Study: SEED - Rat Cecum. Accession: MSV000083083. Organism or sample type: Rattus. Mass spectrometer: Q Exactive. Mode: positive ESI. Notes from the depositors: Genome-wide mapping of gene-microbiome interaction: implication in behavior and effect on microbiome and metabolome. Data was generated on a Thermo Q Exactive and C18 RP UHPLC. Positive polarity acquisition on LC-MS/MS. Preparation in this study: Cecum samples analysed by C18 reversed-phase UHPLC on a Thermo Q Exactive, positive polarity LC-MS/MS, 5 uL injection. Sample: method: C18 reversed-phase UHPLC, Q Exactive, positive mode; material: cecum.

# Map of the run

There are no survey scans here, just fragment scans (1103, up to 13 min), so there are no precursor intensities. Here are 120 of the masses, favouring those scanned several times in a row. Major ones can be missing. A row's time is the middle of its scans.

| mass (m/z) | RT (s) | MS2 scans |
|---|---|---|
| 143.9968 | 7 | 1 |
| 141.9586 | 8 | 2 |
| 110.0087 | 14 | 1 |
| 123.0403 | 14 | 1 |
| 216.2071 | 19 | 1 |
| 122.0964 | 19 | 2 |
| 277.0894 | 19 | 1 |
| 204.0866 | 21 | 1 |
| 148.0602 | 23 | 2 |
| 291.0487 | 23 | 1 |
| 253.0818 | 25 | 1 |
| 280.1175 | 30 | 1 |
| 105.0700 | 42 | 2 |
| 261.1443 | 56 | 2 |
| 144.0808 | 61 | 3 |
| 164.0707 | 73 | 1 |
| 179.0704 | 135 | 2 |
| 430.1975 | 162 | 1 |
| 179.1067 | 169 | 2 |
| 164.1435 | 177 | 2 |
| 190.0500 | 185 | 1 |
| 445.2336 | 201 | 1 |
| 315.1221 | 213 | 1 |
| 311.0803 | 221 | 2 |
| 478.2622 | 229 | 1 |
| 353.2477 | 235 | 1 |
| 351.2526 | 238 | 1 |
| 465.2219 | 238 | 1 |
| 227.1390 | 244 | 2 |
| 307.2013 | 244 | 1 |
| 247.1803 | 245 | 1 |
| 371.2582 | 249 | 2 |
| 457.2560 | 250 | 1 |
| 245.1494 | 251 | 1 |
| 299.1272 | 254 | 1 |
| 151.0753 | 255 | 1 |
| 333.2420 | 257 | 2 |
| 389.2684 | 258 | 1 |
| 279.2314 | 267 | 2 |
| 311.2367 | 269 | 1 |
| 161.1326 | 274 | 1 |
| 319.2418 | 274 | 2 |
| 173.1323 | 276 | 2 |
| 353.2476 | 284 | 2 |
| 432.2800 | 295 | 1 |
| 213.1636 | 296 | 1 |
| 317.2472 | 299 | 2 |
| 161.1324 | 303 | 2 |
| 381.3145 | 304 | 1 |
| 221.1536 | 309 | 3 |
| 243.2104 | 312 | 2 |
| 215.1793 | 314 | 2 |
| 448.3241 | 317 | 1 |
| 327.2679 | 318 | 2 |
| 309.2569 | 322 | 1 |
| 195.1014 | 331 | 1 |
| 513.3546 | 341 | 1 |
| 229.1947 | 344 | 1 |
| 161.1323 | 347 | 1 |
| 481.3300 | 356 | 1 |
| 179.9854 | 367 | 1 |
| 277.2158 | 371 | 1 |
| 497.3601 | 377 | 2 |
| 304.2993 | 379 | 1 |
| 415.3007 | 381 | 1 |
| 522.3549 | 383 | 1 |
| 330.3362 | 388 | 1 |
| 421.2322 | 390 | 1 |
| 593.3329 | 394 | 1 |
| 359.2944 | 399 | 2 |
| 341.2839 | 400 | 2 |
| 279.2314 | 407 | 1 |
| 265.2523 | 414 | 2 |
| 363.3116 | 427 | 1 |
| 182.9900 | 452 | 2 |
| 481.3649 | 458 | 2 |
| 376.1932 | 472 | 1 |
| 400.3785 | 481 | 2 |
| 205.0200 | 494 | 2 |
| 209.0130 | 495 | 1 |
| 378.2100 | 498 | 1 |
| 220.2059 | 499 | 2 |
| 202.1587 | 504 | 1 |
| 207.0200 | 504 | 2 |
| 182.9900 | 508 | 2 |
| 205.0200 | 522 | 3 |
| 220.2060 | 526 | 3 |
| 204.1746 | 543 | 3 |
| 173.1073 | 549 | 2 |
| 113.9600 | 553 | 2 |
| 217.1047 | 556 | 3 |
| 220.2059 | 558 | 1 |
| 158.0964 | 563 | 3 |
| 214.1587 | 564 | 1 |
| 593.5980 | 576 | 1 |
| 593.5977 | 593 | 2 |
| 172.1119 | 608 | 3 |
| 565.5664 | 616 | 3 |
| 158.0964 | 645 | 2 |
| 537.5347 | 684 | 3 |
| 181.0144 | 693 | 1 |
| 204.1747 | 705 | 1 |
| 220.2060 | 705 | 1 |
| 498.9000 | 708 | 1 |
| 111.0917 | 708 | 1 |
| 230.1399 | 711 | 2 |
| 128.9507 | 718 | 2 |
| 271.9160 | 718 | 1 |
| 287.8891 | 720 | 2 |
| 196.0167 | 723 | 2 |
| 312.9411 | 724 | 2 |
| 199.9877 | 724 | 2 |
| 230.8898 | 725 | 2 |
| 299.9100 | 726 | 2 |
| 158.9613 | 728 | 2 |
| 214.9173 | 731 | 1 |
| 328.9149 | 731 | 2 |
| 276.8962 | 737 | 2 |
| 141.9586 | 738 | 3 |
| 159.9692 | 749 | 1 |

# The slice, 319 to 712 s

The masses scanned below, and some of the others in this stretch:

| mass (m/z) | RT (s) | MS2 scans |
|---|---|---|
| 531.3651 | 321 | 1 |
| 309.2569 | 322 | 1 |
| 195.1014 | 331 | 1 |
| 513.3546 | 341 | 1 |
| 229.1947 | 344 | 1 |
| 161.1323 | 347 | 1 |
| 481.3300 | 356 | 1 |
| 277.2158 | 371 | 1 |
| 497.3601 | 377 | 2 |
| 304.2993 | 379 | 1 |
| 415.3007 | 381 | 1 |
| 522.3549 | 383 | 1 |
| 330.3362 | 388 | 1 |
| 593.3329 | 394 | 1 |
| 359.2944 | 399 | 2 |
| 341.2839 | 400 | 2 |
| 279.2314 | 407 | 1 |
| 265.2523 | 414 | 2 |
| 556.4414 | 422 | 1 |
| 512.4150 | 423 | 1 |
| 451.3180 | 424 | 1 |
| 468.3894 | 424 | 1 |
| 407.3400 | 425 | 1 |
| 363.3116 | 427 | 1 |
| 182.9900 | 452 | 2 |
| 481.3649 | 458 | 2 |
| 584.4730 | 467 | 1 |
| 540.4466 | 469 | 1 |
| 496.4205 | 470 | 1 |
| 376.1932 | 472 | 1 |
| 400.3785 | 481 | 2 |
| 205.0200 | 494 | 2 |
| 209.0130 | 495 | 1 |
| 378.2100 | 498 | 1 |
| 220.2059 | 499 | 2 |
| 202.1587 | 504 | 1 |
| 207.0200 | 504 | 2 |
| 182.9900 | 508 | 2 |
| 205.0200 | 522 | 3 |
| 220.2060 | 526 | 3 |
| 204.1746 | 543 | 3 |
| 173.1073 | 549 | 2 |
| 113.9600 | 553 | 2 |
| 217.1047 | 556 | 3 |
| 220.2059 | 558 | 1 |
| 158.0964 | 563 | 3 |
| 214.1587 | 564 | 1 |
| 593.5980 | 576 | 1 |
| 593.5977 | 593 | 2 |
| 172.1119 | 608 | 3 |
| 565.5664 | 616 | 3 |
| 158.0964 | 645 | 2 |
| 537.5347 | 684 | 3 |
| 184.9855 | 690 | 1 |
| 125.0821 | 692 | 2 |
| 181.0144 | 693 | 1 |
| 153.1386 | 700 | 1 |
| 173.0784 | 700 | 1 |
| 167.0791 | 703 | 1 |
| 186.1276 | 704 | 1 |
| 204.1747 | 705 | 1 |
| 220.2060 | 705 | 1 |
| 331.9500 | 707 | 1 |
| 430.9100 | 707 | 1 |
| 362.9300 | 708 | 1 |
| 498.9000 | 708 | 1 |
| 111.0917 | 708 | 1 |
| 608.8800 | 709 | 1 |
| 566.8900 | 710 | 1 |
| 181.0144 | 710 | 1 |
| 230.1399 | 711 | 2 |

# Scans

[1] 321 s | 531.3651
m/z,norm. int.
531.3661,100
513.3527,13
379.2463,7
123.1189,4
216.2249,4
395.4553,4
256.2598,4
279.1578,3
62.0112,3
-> Tentative composition C30H52NaO6+.

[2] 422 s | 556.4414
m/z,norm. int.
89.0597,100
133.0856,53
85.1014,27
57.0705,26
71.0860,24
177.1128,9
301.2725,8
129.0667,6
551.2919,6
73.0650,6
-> Likely Octaethylene glycol monododecyl ether, CCCCCCCCCCCCOCCOCCOCCOCCOCCOCCOCCOCCO or a close isomer (C28H58O9, [M+NH4]+). (p = 0.74). Likely class: Organooxygen compounds.
Fragment ions:
57.0705 C4H9+
71.0860 C5H11+
73.0650 C4H9O+
85.1014 C6H13+
89.0597 C4H9O2+
133.0856 C6H13O3+
177.1128 C8H17O4+
301.2725 C18H37O3+

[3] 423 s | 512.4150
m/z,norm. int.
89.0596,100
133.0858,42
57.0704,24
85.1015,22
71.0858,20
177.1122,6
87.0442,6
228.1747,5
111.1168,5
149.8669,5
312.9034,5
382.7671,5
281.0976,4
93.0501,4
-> Tentatively Dodecylheptaglycol, CCCCCCCCCCCCOCCOCCOCCOCCOCCOCCOCCO or a related isomer (C26H54O8, [M+NH4]+). (p = 0.52). Likely class: Organooxygen compounds.
Fragment ions:
57.0704 C4H9+
71.0858 C5H11+
85.1015 C6H13+
87.0442 C4H7O2+
89.0596 C4H9O2+
111.1168 C8H15+
133.0858 C6H13O3+
177.1122 C8H17O4+
228.1747 C16H22N+

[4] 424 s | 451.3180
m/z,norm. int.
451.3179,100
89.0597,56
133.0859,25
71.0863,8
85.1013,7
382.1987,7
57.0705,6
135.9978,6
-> Tentative composition C23H48O6P+. This ion alone may not settle the call. (p = 0.78).
Fragment ions:
57.0705 C4H9+
71.0863 C5H11+
85.1013 C6H13+
451.3179 C23H48O6P+ precursor

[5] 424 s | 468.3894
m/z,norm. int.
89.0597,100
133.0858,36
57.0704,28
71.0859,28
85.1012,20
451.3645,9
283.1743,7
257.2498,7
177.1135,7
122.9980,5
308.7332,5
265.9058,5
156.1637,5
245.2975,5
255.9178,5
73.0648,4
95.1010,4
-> Tentatively Hexaethylene glycol monododecyl ether, CCCCCCCCCCCCOCCOCCOCCOCCOCCOCCO or a related isomer (C24H50O7, [M+NH4]+). (p = 0.55). Likely class: Organooxygen compounds.
Fragment ions:
57.0704 C4H9+
71.0859 C5H11+
73.0648 C4H9O+
85.1012 C6H13+
283.1743 C12H27O7+
451.3645 C24H51O7+ (NH3 lost)

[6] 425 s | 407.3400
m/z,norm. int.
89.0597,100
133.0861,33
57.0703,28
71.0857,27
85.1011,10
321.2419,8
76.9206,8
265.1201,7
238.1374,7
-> Small ions: 133.0861 C6H13O3+, 89.0597 C4H9O2+, 85.1011 C6H13+, 71.0857 C5H11+, 57.0703 C4H9+.

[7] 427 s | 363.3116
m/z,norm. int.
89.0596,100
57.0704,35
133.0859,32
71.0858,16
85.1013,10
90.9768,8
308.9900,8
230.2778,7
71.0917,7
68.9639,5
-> Likely 3,6,9,12-Tetraoxatetracosan-1-ol, CCCCCCCCCCCCOCCOCCOCCOCCO or a close isomer (C20H42O5, [M+H]+). (p = 0.89).
Fragment ions:
57.0704 C4H9+
71.0858 C5H11+
85.1013 C6H13+

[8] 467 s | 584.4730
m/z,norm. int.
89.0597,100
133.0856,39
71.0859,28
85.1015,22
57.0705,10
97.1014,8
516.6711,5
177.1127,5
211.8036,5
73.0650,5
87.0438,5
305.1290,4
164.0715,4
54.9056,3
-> Tentatively CCCCCCCCCCCCCCOCCOCCOCCOCCOCCOCCOCCOCCO or a related isomer (C30H62O9, [M+NH4]+). (p = 0.60).
Fragment ions:
57.0705 C4H9+
71.0859 C5H11+
73.0650 C4H9O+
85.1015 C6H13+
87.0438 C4H7O2+
89.0597 C4H9O2+
97.1014 C7H13+
133.0856 C6H13O3+
177.1127 C8H17O4+

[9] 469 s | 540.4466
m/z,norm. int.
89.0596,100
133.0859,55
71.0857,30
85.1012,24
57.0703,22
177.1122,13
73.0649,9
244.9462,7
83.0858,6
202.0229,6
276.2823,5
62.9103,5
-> Tentatively CCCCCCCCCCCCCCOCCOCCOCCOCCOCCOCCOCCO or a related isomer (C28H58O8, [M+NH4]+). (p = 0.61). Likely class: Organooxygen compounds.
Fragment ions:
57.0703 C4H9+
71.0857 C5H11+
73.0649 C4H9O+
83.0858 C6H11+
85.1012 C6H13+

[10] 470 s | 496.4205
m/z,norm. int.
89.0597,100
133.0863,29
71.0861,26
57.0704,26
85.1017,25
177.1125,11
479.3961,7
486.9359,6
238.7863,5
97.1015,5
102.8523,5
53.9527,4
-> Tentatively 3,6,9,12,15,18-Hexaoxadotriacontan-1-ol, CCCCCCCCCCCCCCOCCOCCOCCOCCOCCOCCO or a related isomer (C26H54O7, [M+NH4]+). (p = 0.58). Likely class: Organooxygen compounds.
Fragment ions:
57.0704 C4H9+
71.0861 C5H11+
85.1017 C6H13+
97.1015 C7H13+

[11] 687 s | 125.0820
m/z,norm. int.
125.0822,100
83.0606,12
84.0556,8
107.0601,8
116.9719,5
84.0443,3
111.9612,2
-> Small ions: 84.0556 C3H6N3+, 84.0443 C4H6NO+, 83.0606 C4H7N2+.

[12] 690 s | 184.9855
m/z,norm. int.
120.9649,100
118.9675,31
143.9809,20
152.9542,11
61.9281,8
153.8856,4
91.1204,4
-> Likely inorganic or metal-containing ion. (p = 0.80)

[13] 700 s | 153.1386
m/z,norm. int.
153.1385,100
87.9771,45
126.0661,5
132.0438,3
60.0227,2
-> Tentative composition C9H17N2+.

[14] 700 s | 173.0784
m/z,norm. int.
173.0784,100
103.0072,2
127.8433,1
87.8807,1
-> Likely inorganic or metal-containing ion. This scan alone may not settle the call. (p = 0.76)

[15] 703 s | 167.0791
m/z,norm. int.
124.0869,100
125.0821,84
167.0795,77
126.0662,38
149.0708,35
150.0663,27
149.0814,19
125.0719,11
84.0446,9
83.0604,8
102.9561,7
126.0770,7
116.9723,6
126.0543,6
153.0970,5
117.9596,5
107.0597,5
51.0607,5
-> Small ions: 126.0662 C5H8N3O+, 125.0821 C5H9N4+, 84.0446 C4H6NO+, 83.0604 C4H7N2+.

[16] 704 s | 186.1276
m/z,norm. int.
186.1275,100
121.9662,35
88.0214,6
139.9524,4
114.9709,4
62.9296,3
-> Likely inorganic or metal-containing ion. This scan alone may not settle the call. (p = 0.78)

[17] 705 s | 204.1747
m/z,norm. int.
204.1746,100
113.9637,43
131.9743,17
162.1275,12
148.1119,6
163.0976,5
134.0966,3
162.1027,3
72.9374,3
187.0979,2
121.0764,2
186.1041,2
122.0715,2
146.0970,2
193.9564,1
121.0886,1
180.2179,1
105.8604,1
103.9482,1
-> The ion is C14H22N+. This scan alone may not settle the call.

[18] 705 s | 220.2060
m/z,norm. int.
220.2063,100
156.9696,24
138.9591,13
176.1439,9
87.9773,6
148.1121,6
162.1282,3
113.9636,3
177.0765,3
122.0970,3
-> Likely inorganic or metal-containing ion. (p = 0.80)

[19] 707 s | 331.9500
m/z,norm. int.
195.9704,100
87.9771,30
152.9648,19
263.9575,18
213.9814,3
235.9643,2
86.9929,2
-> Likely inorganic or metal-containing ion. (p = 0.80)

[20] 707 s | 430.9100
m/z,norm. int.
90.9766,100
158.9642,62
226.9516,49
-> Likely salt cluster ion. (p = 0.80)

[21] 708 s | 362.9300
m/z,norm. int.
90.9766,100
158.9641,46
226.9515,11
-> Likely salt cluster ion. (p = 0.97)

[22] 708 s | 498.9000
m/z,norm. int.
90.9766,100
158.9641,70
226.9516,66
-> Likely salt cluster ion. (p = 0.96)

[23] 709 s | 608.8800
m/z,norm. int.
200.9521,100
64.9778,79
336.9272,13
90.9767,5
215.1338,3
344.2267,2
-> Likely inorganic or metal-containing ion. (p = 0.80)

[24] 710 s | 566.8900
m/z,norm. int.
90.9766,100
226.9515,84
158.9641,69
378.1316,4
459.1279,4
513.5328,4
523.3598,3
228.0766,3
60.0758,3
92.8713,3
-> Likely salt cluster ion. (p = 0.80)

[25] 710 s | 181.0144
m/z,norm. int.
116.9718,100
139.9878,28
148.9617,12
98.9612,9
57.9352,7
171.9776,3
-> Likely inorganic or metal-containing ion. (p = 0.80)

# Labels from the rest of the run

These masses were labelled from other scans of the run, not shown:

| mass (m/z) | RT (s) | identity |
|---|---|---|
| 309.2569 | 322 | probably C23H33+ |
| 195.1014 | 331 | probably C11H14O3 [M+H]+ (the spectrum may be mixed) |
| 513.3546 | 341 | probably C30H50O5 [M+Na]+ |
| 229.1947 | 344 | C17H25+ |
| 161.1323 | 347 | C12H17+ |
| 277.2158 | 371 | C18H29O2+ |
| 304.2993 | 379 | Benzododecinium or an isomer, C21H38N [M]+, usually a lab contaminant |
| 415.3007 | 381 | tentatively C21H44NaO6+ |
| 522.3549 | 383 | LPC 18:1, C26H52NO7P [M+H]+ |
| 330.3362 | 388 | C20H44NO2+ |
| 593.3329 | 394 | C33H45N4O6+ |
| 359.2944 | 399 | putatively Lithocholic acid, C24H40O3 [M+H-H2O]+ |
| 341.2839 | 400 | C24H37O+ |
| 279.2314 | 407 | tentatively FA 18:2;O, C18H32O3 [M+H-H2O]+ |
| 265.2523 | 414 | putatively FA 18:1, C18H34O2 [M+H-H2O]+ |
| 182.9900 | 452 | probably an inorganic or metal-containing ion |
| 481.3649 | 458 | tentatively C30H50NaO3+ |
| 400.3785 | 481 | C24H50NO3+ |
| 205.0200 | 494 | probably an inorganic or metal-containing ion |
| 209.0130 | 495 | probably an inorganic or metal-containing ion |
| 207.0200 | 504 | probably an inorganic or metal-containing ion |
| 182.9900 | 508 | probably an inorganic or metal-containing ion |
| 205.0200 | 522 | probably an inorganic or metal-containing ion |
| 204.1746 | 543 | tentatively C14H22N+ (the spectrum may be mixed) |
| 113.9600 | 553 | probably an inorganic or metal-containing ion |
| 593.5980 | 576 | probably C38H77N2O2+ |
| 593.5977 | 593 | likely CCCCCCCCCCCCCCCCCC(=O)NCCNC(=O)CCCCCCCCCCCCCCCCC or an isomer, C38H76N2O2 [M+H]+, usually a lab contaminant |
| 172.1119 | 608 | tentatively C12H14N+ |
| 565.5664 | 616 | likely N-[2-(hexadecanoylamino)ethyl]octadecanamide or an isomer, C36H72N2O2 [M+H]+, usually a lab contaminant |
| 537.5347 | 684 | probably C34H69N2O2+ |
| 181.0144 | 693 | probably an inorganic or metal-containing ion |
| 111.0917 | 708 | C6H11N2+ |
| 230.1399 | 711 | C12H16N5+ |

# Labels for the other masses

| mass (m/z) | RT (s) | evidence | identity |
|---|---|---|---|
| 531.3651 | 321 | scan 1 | tentatively C30H52NaO6+ |
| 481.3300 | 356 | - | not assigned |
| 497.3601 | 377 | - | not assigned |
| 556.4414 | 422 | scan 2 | likely Octaethylene glycol monododecyl ether or an isomer, C28H58O9 [M+NH4]+, usually a lab contaminant |
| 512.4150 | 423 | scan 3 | tentatively Dodecylheptaglycol or an isomer, C26H54O8 [M+NH4]+, usually a lab contaminant |
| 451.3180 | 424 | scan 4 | tentatively C23H48O6P+ |
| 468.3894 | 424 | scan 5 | tentatively Hexaethylene glycol monododecyl ether or an isomer, C24H50O7 [M+NH4]+, usually a lab contaminant |
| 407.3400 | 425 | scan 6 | not assigned |
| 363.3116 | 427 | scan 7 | likely 3,6,9,12-Tetraoxatetracosan-1-ol or an isomer, C20H42O5 [M+H]+, usually a lab contaminant |
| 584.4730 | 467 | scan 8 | tentatively CCCCCCCCCCCCCCOCCOCCOCCOCCOCCOCCOCCOCCO or an isomer, C30H62O9 [M+NH4]+, usually a lab contaminant |
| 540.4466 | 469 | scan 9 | tentatively CCCCCCCCCCCCCCOCCOCCOCCOCCOCCOCCOCCO or an isomer, C28H58O8 [M+NH4]+, usually a lab contaminant |
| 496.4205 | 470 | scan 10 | tentatively 3,6,9,12,15,18-Hexaoxadotriacontan-1-ol or an isomer, C26H54O7 [M+NH4]+, usually a lab contaminant |
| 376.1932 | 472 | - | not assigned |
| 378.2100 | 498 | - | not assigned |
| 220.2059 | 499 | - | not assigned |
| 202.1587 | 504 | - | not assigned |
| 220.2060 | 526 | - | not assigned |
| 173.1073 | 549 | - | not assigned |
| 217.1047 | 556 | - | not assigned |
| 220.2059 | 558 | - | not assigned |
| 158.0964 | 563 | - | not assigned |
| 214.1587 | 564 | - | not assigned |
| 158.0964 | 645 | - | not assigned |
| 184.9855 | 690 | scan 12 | probably an inorganic or metal-containing ion |
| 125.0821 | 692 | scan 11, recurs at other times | not assigned (perhaps background, or a peak's tail) |
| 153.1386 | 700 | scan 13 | tentatively C9H17N2+ |
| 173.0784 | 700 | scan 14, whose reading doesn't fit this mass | not assigned |
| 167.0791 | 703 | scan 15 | not assigned |
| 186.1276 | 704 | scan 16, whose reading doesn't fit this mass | not assigned |
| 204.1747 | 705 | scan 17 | probably C14H22N+ |
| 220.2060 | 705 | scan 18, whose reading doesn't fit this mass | not assigned |
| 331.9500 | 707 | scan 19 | probably an inorganic or metal-containing ion |
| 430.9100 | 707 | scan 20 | probably a salt cluster ion |
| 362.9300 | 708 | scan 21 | probably a salt cluster ion |
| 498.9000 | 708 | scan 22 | probably a salt cluster ion |
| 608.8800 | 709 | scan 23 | probably an inorganic or metal-containing ion |
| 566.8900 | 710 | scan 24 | probably a salt cluster ion |
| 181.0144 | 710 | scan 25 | probably an inorganic or metal-containing ion |